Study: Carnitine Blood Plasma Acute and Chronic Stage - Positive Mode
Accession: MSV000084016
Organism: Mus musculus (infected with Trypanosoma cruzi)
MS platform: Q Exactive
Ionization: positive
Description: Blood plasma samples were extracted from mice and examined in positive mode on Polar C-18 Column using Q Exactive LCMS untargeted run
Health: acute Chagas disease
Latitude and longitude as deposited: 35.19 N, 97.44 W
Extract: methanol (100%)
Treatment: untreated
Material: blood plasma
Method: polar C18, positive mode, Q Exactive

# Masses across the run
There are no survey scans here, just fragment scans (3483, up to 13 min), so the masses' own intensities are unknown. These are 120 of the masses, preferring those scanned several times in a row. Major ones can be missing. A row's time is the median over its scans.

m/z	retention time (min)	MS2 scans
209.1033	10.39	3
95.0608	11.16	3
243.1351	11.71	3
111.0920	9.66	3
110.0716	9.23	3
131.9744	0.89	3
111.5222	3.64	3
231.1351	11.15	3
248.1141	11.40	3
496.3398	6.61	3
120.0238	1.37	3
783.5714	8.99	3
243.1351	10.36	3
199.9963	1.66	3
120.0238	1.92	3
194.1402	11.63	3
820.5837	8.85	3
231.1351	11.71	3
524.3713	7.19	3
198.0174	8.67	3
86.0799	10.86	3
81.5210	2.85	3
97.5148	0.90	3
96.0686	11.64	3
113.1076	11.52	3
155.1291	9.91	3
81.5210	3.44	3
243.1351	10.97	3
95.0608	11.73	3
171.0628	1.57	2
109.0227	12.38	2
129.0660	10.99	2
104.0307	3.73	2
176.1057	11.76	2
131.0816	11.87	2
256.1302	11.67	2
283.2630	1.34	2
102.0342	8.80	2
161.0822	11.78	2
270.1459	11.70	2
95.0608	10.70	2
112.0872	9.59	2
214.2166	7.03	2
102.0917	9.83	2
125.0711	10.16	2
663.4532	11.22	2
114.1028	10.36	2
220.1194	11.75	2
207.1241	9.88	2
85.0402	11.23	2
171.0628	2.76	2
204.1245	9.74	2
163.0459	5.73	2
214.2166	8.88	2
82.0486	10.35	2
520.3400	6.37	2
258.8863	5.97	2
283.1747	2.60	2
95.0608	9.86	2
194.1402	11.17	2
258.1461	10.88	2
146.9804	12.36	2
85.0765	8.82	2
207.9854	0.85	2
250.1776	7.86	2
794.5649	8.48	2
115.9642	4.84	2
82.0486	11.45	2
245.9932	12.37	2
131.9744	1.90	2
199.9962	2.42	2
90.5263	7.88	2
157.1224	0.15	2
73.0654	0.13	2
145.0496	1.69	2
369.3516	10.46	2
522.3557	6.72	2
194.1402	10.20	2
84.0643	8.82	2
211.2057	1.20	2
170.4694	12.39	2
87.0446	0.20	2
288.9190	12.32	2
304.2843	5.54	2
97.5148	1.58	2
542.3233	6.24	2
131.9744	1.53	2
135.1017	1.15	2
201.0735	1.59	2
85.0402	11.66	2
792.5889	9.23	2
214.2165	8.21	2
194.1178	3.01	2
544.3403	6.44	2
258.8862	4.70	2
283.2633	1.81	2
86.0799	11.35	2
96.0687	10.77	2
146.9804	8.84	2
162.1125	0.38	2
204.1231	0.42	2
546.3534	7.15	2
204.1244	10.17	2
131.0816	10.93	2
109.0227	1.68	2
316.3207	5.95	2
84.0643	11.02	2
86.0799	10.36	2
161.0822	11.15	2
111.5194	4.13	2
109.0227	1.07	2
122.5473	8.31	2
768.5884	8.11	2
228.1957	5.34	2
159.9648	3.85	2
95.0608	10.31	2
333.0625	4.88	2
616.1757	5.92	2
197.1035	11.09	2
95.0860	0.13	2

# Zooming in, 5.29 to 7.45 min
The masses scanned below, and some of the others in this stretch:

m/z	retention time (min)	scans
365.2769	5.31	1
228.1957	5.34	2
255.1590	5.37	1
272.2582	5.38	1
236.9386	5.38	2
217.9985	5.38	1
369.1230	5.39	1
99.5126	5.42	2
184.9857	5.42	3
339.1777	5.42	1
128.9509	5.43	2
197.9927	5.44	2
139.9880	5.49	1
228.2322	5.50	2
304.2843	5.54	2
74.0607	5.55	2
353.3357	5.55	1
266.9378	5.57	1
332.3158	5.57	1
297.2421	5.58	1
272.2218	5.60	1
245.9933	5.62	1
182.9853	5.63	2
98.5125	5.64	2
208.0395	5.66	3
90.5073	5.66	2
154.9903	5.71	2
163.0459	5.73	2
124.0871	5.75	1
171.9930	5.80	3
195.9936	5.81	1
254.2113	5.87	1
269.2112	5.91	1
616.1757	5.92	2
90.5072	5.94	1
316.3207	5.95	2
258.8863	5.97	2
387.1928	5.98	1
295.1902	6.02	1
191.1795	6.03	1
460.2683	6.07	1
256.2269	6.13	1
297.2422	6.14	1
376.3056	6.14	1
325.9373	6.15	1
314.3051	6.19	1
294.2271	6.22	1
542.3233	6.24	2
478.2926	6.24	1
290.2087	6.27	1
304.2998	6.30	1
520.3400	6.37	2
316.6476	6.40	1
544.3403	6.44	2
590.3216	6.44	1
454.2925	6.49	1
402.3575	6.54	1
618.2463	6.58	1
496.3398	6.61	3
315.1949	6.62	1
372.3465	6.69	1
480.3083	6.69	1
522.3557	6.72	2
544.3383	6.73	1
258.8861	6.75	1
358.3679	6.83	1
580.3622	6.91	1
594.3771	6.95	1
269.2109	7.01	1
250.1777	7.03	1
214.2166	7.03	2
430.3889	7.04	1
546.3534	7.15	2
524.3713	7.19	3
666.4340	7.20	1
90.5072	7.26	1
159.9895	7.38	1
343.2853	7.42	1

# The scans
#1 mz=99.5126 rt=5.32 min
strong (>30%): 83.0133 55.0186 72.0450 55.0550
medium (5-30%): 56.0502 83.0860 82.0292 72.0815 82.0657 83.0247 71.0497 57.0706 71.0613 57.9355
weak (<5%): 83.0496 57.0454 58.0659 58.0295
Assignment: Unassigned.

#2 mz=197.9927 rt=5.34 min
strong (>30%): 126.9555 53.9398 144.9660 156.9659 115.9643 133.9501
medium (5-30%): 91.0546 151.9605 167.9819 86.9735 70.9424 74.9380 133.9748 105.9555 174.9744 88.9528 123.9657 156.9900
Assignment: Likely inorganic or metal-containing ion. Confidence 0.80.

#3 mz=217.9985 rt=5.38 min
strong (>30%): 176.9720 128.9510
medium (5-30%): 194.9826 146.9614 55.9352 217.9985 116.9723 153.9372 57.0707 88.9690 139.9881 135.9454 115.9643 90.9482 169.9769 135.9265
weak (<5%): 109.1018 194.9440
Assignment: Likely inorganic or metal-containing ion. Confidence 0.80.

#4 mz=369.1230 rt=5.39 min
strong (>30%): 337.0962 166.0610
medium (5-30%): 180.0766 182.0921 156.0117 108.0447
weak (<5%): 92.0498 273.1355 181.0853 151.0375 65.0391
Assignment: C15H21N4O5S+; most likely C15H20N4O5S as [M+H]+. No structure assigned. Confidence 0.99. Likely class: Benzene and substituted derivatives.

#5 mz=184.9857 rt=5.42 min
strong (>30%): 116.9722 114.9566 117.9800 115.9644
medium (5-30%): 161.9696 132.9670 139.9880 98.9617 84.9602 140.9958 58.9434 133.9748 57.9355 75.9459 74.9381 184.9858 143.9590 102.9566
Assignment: Likely inorganic or metal-containing ion. Confidence 0.80.

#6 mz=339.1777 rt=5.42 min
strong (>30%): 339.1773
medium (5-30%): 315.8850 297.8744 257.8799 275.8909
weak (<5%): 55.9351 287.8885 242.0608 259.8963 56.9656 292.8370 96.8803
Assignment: The ion is C16H28NaO6+. This ion alone may not settle the call.

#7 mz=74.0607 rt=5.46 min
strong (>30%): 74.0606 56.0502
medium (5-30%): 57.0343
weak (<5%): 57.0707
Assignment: Precursor loses NH3 to 57.0343, H2O to 56.0502. Ion formula probably C3H8NO+. Confidence 0.89.
Structure candidates for C3H7NO [M+H]+, most likely first: 2-aminoprop-2-en-1-ol, C=C(N)CO 15% | N-Methylacetamide, CNC(C)=O 11% | Propanamide, CCC(N)=O 9% | 3-aminoprop-2-en-1-ol, NC=CCO 8% | Aminoacetone, CC(=O)CN 7% | something else 50%

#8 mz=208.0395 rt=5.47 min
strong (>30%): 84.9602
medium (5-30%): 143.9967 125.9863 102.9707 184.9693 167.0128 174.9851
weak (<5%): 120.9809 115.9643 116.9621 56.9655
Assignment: Reads as calcium adduct ion (CaC7H10N3O2+). Confidence 0.80.

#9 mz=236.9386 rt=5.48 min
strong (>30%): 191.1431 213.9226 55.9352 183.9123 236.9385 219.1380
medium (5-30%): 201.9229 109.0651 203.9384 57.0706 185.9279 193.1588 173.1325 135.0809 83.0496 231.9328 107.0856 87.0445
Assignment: Likely inorganic or metal-containing ion. A better scan would help confirm this. Confidence 0.78.

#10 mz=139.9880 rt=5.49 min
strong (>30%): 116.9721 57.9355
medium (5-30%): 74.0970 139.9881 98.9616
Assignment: Likely inorganic or metal-containing ion. A better scan would help confirm this. Confidence 0.78.

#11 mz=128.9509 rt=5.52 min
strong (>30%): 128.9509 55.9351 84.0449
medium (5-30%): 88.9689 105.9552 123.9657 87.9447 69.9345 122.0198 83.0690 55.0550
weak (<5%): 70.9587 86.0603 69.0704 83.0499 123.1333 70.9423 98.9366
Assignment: Likely inorganic or metal-containing ion. Confidence 0.80.

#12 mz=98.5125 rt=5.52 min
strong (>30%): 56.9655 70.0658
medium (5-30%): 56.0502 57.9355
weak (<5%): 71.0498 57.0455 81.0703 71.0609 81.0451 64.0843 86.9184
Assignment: No confident match or formula.

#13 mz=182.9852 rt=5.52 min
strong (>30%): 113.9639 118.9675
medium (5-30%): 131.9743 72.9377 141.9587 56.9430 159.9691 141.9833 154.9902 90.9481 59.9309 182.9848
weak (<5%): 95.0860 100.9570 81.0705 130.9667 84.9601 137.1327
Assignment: Likely inorganic or metal-containing ion. Confidence 0.80.

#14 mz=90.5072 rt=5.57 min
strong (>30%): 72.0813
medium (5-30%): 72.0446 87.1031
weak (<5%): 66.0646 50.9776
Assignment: Unassigned.

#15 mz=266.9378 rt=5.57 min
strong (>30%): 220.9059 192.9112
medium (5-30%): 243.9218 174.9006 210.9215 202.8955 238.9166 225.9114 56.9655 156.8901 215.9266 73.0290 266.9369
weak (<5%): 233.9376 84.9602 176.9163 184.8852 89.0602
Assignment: Likely inorganic or metal-containing ion. Confidence 0.80.

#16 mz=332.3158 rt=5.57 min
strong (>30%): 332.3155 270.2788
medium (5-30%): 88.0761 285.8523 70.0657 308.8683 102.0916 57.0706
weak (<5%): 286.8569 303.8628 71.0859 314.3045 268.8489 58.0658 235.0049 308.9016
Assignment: C19H42NO3+; most likely C19H41NO3 as [M+H]+. No structure assigned. Confidence 0.88. Likely class: Organonitrogen compounds.
Structure candidates for C19H41NO3 [M+H]+, most likely first: CCCCCCCCCCCCCN(CCO)CCOCCO (in silico) 20% | something else 80%

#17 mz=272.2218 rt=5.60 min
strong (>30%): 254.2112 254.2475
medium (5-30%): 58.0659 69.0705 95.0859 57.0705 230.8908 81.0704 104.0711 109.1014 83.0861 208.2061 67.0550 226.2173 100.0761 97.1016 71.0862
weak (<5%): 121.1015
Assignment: Precursor loses H2O to 254.2112. C15H30NO3+; most likely C15H29NO3 as [M+H]+. No structure assigned. Confidence 0.71.
Structure candidates for C15H29NO3 [M+H]+, most likely first: 15-amino-15-oxopentadecanoic acid, NC(=O)CCCCCCCCCCCCCC(=O)O (in silico) 11% | N-Dodecanoyl-N-methylglycine, CCCCCCCCCCCC(=O)N(C)CC(=O)O 6% | something else 83%

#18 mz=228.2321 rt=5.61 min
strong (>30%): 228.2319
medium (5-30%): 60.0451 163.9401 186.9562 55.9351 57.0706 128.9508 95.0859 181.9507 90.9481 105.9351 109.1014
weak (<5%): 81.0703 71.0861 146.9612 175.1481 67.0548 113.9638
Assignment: C14H30NO+; most likely C14H29NO as [M+H]+. No structure assigned.

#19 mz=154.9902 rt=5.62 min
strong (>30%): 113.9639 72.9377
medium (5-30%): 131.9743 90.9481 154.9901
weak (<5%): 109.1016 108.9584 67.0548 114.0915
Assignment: Likely inorganic or metal-containing ion. Confidence 0.80.

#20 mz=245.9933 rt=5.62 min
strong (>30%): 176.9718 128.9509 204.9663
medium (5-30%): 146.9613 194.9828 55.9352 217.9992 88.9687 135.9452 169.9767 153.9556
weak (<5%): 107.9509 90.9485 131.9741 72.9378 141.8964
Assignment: Likely inorganic or metal-containing ion. Confidence 0.80.

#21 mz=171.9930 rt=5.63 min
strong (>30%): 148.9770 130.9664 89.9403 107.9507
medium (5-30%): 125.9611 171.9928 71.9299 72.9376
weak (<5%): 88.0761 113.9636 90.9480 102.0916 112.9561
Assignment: Likely inorganic or metal-containing ion. Confidence 0.80.

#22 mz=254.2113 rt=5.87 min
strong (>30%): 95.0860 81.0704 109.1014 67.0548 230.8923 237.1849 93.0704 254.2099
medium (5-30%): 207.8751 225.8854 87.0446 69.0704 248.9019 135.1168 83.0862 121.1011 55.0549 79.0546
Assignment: The ion is C15H28NO2+. Confidence 0.99.

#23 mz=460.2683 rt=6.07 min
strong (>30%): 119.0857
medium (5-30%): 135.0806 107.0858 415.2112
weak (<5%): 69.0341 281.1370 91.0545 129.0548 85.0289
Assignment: Small ions: 119.0857 C9H11+, 107.0858 C8H11+. Tentative formulas, best first: C26H38NO6+ 0.49. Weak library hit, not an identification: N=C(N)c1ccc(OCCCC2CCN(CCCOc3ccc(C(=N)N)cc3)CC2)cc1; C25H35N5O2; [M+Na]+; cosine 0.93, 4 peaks.

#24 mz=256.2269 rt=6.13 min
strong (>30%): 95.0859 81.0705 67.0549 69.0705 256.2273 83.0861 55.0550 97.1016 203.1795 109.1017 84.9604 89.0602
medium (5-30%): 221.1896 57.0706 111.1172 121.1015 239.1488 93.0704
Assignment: The ion is C15H30NO2+. Confidence 1.00.

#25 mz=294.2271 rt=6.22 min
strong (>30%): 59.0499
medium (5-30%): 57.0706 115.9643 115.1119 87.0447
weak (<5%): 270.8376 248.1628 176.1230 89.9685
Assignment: C14H32NO5+; most likely C14H28O5 as [M+NH4]+. No structure assigned. Confidence 0.93.

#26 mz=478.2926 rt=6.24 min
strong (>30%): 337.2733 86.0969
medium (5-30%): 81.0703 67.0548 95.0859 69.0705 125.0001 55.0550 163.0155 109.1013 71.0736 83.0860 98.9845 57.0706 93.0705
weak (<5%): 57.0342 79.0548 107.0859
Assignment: Fragments are those of a lysophosphatidylethanolamine. Mass fits LPE 18:2, C23H44NO7P, as [M+H]+.

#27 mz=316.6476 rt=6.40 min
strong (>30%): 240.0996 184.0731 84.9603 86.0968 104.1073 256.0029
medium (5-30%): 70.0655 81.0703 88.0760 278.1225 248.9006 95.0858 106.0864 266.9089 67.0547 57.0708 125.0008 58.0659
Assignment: Small ions: 104.1073 C5H14NO+, 88.0760 C4H10NO+, 86.0968 C5H12N+, 81.0703 C6H9+, 70.0655 C4H8N+.

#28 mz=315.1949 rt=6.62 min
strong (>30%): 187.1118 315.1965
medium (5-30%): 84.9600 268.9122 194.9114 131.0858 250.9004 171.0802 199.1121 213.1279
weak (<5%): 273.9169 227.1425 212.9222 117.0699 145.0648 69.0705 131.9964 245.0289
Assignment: Likely CC(C)c1ccc2c(c1)C(=O)CC1C(C)(C(=O)O)CCCC21C or a close isomer (C20H26O3, [M+H]+). Confidence 0.79. Likely class: Prenol lipids.
Structure candidates for C20H26O3 [M+H]+, most likely first: CC(C)c1ccc2c(c1)C(=O)CC1C(C)(C(=O)O)CCCC21C 20% | CC(C)c1ccc2c(c1)C(=O)CC1C(C)(C)CCCC21C(=O)O 13% | CC(C)c1ccc2c(c1)C(=O)CC1(C)C(C(=O)O)CCCC21C 12% | CC(C)c1ccc2c(c1)CC(=O)C1C(C)(C(=O)O)CCCC21C 10% | CC(C)c1ccc2c(c1)C(=O)CC1C(C)(OC=O)CCCC21C 9% | something else 36%

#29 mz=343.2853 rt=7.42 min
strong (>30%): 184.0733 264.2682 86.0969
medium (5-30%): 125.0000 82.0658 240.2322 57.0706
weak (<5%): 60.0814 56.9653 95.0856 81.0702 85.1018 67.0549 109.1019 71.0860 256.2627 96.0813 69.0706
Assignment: Small ions: 86.0969 C5H12N+, 82.0658 C5H8N+, 57.0706 C4H9+.

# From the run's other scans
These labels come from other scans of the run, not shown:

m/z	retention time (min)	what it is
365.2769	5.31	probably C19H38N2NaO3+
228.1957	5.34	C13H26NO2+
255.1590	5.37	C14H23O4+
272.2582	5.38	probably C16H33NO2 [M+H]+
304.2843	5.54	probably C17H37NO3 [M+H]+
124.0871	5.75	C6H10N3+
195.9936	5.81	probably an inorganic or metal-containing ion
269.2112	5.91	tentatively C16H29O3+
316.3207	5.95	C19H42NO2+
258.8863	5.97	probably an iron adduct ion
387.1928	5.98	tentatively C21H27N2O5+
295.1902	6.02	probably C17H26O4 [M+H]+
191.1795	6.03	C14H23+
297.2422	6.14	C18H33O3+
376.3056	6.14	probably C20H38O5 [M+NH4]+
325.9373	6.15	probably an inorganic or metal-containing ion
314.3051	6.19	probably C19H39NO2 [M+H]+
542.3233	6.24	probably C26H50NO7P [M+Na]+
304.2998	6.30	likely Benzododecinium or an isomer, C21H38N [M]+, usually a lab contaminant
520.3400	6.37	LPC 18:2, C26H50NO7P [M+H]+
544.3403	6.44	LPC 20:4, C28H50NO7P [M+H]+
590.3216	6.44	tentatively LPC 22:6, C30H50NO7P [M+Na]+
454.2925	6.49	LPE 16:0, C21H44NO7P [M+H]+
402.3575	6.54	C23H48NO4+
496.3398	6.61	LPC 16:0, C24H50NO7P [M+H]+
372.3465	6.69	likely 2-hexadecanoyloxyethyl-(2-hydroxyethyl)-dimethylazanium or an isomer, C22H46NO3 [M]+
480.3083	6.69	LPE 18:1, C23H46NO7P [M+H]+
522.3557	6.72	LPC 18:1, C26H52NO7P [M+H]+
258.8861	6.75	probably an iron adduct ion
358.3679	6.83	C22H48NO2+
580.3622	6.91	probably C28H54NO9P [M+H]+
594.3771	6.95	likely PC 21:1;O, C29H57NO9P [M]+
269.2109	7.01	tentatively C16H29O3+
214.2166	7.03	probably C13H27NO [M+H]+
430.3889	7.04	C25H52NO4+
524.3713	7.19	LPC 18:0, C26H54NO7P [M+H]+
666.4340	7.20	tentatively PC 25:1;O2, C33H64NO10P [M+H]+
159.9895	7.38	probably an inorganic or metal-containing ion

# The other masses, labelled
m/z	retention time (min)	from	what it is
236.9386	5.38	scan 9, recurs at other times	probably an inorganic or metal-containing ion (perhaps background, or a peak's tail)
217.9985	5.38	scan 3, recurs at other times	probably an inorganic or metal-containing ion (perhaps background, or a peak's tail)
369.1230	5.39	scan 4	probably C15H20N4O5S [M+H]+
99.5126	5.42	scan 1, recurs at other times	no label (perhaps background, or a peak's tail)
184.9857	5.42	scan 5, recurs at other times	probably an inorganic or metal-containing ion (perhaps background, or a peak's tail)
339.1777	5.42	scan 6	probably C16H28NaO6+
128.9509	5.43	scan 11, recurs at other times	probably an inorganic or metal-containing ion (perhaps background, or a peak's tail)
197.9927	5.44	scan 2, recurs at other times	probably an inorganic or metal-containing ion (perhaps background, or a peak's tail)
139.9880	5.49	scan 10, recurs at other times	probably an inorganic or metal-containing ion (perhaps background, or a peak's tail)
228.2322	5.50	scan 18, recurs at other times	probably C14H29NO [M+H]+ (perhaps background, or a peak's tail)
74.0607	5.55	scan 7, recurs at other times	tentatively C3H8NO+ (perhaps background, or a peak's tail)
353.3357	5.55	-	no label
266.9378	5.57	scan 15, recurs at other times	probably an inorganic or metal-containing ion (perhaps background, or a peak's tail)
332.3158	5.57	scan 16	probably C19H41NO3 [M+H]+
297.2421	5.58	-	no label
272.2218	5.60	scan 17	probably C15H29NO3 [M+H]+
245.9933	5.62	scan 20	probably an inorganic or metal-containing ion
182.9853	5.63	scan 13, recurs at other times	probably an inorganic or metal-containing ion (perhaps background, or a peak's tail)
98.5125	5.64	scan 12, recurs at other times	no label (perhaps background, or a peak's tail)
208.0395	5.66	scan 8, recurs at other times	probably a calcium adduct ion (perhaps background, or a peak's tail)
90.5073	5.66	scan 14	no label
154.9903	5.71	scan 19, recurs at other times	probably an inorganic or metal-containing ion (perhaps background, or a peak's tail)
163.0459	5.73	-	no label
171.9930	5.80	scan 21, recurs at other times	probably an inorganic or metal-containing ion (perhaps background, or a peak's tail)
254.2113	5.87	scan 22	C15H28NO2+
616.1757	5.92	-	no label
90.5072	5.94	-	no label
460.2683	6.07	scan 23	no label
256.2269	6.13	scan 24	C15H30NO2+
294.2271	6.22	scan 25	probably C14H28O5 [M+NH4]+
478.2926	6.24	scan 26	LPE 18:2, C23H44NO7P [M+H]+
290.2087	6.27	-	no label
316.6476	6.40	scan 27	no label
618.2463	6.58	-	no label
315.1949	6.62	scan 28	likely CC(C)c1ccc2c(c1)C(=O)CC1C(C)(C(=O)O)CCCC21C or an isomer, C20H26O3 [M+H]+
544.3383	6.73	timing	probably [M+Na]+ of the molecule that gives 522.3557 (LPC 18:1)
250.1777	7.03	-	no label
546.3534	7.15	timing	probably [M+Na]+ of the molecule that gives 524.3713 (LPC 18:0)
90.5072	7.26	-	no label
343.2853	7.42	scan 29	no label

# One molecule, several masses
- At 6.72 min, 2 masses probably come from one molecule, LPC 18:1 (C26H52NO7P): 522.3557 [M+H]+ and 544.3383 [M+Na]+.
- At 7.19 min, 2 masses probably come from one molecule, LPC 18:0 (C26H54NO7P): 524.3713 [M+H]+ and 546.3534 [M+Na]+.